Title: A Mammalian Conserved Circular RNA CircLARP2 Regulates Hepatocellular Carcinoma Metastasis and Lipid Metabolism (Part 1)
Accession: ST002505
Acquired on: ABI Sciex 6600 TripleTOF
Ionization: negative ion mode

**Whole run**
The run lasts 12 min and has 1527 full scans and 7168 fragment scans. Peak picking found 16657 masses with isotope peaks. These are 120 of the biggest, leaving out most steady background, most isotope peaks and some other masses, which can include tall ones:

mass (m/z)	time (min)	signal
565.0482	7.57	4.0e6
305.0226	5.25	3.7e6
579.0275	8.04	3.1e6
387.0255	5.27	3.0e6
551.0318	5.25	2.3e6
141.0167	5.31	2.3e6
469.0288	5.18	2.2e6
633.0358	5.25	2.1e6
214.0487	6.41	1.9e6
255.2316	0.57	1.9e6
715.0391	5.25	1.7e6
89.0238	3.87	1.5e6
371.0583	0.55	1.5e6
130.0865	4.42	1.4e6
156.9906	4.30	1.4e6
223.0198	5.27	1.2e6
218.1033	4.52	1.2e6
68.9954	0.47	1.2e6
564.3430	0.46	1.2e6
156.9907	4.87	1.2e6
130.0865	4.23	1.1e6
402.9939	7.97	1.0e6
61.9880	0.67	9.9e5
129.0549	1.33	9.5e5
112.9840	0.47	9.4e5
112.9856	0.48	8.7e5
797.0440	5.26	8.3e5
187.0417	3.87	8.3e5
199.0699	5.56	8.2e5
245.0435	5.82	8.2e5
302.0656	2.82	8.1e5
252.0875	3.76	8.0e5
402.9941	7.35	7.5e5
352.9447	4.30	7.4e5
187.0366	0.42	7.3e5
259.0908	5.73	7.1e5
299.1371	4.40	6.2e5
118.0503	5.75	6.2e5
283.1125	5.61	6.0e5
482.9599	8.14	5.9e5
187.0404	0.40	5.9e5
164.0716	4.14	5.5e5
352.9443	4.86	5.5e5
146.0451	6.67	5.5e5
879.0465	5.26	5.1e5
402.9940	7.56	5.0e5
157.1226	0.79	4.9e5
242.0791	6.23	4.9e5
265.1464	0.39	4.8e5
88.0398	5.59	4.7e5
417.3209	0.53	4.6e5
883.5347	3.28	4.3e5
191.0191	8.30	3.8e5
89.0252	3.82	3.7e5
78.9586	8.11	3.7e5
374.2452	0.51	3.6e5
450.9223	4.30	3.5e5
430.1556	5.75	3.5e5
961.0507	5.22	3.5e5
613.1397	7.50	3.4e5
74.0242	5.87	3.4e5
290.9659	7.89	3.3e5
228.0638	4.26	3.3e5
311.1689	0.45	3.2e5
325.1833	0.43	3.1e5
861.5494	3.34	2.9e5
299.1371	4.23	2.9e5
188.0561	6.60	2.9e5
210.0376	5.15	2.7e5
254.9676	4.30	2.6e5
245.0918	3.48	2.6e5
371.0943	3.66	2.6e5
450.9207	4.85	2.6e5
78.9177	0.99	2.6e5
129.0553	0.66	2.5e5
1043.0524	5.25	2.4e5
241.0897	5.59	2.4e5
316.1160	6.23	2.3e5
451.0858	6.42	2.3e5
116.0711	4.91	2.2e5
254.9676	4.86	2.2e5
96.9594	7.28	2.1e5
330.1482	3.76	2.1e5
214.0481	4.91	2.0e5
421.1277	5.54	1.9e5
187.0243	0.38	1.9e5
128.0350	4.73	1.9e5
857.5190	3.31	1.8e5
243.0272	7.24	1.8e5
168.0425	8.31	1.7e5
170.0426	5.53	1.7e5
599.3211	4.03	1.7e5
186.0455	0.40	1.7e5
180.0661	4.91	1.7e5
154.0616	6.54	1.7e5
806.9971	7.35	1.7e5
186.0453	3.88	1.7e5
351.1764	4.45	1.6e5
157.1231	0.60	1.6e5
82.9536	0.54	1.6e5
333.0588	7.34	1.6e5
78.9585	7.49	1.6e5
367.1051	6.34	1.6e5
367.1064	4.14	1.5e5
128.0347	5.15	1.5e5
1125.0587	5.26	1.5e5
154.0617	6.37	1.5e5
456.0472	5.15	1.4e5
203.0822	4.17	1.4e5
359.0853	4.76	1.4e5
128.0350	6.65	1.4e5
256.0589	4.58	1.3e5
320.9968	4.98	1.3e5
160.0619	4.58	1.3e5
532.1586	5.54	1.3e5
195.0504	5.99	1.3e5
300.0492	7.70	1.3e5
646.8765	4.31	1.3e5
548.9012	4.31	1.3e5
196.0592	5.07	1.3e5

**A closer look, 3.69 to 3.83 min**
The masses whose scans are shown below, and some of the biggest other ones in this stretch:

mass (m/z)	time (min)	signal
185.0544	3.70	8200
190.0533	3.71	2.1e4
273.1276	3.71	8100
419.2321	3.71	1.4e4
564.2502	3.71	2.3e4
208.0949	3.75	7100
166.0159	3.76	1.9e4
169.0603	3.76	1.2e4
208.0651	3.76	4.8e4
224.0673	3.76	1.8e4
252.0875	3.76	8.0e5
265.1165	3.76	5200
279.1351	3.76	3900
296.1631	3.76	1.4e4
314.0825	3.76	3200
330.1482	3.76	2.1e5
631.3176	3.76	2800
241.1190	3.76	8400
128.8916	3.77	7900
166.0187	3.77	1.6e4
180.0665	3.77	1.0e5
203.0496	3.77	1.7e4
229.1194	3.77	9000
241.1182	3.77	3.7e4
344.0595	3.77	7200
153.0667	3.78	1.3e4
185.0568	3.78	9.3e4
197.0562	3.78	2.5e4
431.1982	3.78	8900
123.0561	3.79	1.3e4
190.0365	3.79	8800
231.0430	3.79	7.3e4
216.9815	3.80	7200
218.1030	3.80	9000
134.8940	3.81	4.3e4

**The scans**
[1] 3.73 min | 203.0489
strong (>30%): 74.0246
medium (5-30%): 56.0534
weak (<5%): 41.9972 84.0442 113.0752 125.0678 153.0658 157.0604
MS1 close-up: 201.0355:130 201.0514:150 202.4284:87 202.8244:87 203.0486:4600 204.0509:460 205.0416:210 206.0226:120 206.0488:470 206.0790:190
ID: Ion C7H11N2O3S-, likely [M-H]- of C7H12N2O3S; structure open. (p = 0.98). Class: Carboxylic acids and derivatives.
Ranked candidates for C7H12N2O3S [M-H]-: O=C(O)CNC(=O)C1CCSCN1 (in silico) (13%) | 2-[(2-methyl-1,3-thiazolidine-4-carbonyl)amino]acetic acid, CC1NC(C(=O)NCC(=O)O)CS1 (6%) | none of these (81%)
Annotated peaks: m/z 157.0604 C6H9N2O3- loss of CH2S | m/z 74.0246 C2H4NO2-

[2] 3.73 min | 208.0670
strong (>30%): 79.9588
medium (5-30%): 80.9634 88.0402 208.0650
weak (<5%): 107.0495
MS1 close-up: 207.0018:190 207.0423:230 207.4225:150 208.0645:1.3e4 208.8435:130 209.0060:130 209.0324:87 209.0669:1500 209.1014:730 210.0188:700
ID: Ion formula C7H14NO4S-; adduct and structure open. A better scan would help confirm this.

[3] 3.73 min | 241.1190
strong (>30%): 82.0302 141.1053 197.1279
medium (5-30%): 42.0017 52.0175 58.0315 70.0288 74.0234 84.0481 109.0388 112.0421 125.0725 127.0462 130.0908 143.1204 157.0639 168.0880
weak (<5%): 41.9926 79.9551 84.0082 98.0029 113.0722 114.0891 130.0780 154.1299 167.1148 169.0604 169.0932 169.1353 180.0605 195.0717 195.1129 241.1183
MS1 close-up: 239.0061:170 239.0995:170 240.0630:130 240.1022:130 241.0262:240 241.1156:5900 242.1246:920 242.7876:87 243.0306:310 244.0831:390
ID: Ion formula C11H17N2O4-; adduct and structure open. (p = 1.00).
Annotated peaks: m/z 241.1183 C11H17N2O4- precursor | m/z 197.1279 C10H17N2O2- loss of CO2 | m/z 195.1129 C10H15N2O2- loss of CH2O2 | m/z 169.1353 C9H17N2O- loss of C2O3 | m/z 169.0604 C7H9N2O3- loss of C4H8O | m/z 125.0725 C6H9N2O- | m/z 113.0722 C5H9N2O- | m/z 84.0082 C3H2NO2- | m/z 82.0302 C4H4NO- | m/z 74.0234 C2H4NO2- | m/z 70.0288 C3H4NO-

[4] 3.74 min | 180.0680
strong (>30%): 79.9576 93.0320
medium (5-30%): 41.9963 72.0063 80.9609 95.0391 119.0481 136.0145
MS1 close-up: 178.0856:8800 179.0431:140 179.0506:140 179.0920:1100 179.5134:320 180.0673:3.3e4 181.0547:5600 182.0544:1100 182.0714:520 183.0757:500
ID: Ion formula C9H10NO3-; adduct and structure open. A better scan would help confirm this. Some main peaks are unassigned, so the spectrum may be mixed.

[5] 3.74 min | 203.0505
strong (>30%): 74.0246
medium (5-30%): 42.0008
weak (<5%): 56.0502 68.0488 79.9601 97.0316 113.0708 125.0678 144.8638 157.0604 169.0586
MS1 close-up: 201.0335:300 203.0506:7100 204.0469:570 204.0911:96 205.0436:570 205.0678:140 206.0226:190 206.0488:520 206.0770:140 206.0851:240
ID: Ion C7H11N2O3S-, likely [M-H]- of C7H12N2O3S; structure open. (p = 0.99).
Ranked candidates for C7H12N2O3S [M-H]-: O=C(O)CNC(=O)C1CCSCN1 (in silico) (13%) | 2-[(2-methyl-1,3-thiazolidine-4-carbonyl)amino]acetic acid, CC1NC(C(=O)NCC(=O)O)CS1 (6%) | none of these (81%)
Annotated peaks: m/z 74.0246 C2H4NO2- | m/z 56.0502 C3H6N-

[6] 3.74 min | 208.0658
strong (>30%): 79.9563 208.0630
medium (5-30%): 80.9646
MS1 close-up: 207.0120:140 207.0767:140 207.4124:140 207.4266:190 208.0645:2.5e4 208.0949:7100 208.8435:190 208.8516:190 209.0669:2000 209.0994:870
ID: Ion C7H14NO4S-, likely [M-H]- of C7H15NO4S; structure open. (p = 1.00).
Annotated peaks: m/z 208.0630 C7H14NO4S- precursor | m/z 80.9646 HO3S-

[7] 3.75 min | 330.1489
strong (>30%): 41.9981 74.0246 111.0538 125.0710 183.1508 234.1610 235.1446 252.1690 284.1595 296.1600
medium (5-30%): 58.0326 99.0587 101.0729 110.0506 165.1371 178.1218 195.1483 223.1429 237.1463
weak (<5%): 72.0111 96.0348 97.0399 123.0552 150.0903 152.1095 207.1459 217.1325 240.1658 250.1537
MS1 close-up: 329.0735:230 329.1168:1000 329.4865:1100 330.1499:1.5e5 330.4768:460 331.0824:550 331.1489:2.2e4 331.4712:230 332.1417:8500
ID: Ion C14H24N3O4S-, likely [M-H]- of C14H25N3O4S; structure open. (p = 0.77).
Annotated peaks: m/z 296.1600 C14H22N3O4- loss of H2S | m/z 284.1595 C13H22N3O4- loss of CH2S | m/z 235.1446 C13H19N2O2- loss of CH5NO2S | m/z 234.1610 C13H20N3O- loss of CH4O3S | m/z 183.1508 C10H19N2O- | m/z 125.0710 C6H9N2O- | m/z 101.0729 C4H9N2O- | m/z 74.0246 C2H4NO2- | m/z 41.9981 CNO-

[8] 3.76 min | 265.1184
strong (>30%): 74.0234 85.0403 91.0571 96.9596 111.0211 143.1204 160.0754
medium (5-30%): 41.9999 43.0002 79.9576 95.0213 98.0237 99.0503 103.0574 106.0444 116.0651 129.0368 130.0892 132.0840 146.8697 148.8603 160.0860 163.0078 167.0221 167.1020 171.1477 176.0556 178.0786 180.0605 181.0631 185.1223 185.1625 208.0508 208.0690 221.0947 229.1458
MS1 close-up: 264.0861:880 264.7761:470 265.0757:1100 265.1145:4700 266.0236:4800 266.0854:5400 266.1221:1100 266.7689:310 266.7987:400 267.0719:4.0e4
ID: Small ions: 85.0403 C3H5N2O-, 74.0234 C2H4NO2-.

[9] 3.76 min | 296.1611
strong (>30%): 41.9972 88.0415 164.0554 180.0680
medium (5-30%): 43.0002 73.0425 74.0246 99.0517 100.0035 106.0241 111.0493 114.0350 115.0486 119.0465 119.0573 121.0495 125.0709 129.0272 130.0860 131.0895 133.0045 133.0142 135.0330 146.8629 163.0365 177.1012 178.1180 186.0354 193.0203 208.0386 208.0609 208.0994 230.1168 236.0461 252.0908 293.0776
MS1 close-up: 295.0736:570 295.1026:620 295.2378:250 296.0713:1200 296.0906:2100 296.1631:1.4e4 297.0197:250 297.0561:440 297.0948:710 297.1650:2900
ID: Formula candidates: C12H27NO5P-, score 0.09. Small ions: 100.0035 C3H2NO3-, 88.0415 C3H6NO2-, 74.0246 C2H4NO2-.

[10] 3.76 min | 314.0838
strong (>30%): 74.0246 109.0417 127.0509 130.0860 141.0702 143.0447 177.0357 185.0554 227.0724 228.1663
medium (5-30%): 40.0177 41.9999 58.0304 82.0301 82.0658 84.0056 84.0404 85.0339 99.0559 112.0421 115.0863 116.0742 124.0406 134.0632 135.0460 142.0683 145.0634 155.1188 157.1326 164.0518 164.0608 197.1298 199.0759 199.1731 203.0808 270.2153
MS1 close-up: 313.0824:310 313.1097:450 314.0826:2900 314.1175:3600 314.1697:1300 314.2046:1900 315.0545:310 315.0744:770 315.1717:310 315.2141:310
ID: Small ions: 143.0447 C5H7N2O3-, 82.0301 C4H4NO-, 74.0246 C2H4NO2-, 58.0304 C2H4NO-. The spectrum may be mixed.

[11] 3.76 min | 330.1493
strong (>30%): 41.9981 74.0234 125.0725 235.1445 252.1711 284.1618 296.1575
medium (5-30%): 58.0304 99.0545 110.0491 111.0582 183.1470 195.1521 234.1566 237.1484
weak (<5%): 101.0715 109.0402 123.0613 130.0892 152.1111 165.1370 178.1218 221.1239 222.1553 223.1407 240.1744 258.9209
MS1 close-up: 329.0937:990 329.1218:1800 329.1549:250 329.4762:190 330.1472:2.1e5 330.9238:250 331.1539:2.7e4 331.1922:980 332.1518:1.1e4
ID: Ion C14H24N3O4S-, likely [M-H]- of C14H25N3O4S; structure open. (p = 0.77).
Annotated peaks: m/z 284.1618 C13H22N3O4- loss of CH2S | m/z 252.1711 C13H22N3O2- loss of CH2O2S | m/z 235.1445 C13H19N2O2- loss of CH5NO2S | m/z 125.0725 C6H9N2O- | m/z 74.0234 C2H4NO2- | m/z 58.0304 C2H4NO- | m/z 41.9981 CNO-

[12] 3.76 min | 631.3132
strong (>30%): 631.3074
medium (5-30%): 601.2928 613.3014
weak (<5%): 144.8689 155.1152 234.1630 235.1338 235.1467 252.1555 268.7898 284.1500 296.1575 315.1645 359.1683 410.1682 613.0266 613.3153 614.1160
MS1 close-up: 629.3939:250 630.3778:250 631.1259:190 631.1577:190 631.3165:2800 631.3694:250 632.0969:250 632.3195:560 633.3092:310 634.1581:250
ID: Formula candidates: C35H43N4O7-, score 0.10. Losses from the precursor: H2O to 613.3014.

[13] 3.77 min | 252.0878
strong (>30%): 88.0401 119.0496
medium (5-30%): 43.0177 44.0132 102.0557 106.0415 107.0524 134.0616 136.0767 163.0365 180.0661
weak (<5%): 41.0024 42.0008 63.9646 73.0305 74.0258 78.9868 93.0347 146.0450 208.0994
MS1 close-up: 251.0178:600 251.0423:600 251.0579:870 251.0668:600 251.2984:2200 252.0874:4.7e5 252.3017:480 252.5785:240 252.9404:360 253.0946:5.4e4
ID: C12H15NO5, seen as [M-H]-. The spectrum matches N-Lactoyl-tyrosine (N-Lac-Tyr), CC(O)C(O)=NC(Cc1ccc(O)cc1)C(=O)O (MSI level 2).
Annotated peaks: m/z 208.0994 C11H14NO3- loss of CO2 | m/z 180.0661 C9H10NO3- loss of C3H4O2 | m/z 146.0450 C5H8NO4- | m/z 136.0767 C8H10NO- | m/z 134.0616 C8H8NO- | m/z 119.0496 C8H7O- | m/z 102.0557 C4H8NO2- | m/z 93.0347 C6H5O- | m/z 88.0401 C3H6NO2- | m/z 74.0258 C2H4NO2- glycinate

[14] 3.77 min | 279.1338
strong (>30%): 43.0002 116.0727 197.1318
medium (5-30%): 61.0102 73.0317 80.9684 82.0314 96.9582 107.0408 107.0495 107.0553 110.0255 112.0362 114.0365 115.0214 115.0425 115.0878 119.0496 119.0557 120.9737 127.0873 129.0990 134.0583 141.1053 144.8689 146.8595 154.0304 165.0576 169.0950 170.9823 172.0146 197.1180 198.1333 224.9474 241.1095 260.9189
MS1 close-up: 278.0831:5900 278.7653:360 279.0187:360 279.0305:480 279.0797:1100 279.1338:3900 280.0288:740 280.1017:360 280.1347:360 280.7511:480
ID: Ion formula C14H19N2O4-; adduct and structure open. A better scan would help confirm this. Some main peaks are unassigned, so the spectrum may be mixed.

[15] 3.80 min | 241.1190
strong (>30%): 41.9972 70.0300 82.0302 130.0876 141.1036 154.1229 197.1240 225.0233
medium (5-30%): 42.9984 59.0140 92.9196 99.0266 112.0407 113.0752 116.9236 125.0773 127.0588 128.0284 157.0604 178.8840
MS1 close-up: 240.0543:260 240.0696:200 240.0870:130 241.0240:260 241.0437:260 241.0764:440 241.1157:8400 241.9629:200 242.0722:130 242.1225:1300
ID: Tentative composition C11H17N2O4-. (p = 0.61).
Annotated peaks: m/z 157.0604 C6H9N2O3- loss of C5H8O | m/z 154.1229 C9H16NO- loss of C2HNO3 | m/z 141.1036 C7H13N2O- | m/z 130.0876 C6H12NO2- | m/z 112.0407 C5H6NO2- | m/z 82.0302 C4H4NO- | m/z 70.0300 C3H4NO- | m/z 59.0140 C2H3O2- | m/z 41.9972 CNO-

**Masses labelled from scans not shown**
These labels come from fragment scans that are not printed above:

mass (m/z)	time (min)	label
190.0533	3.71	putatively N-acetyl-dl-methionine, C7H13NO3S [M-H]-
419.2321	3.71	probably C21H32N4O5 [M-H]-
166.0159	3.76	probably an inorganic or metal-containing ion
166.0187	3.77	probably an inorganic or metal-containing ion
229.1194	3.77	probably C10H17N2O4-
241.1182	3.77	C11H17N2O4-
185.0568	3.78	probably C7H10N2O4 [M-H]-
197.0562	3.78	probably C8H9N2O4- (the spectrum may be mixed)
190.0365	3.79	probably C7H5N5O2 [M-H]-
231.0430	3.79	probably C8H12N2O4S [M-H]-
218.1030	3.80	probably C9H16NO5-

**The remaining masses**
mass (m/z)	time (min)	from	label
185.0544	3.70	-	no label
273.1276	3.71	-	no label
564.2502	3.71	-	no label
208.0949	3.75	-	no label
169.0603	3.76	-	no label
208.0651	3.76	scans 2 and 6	probably C7H15NO4S [M-H]-
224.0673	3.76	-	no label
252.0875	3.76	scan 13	putatively N-Lactoyl-tyrosine (N-Lac-Tyr), C12H15NO5 [M-H]-
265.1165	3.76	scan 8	no label
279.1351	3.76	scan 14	probably C14H19N2O4- (the spectrum may be mixed)
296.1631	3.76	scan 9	no label
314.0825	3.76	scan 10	no label
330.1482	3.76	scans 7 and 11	probably C14H25N3O4S [M-H]-
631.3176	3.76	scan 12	no label
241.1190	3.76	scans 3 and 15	C11H17N2O4-
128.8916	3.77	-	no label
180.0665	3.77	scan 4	probably C9H10NO3- (the spectrum may be mixed)
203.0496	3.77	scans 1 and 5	probably C7H12N2O3S [M-H]-
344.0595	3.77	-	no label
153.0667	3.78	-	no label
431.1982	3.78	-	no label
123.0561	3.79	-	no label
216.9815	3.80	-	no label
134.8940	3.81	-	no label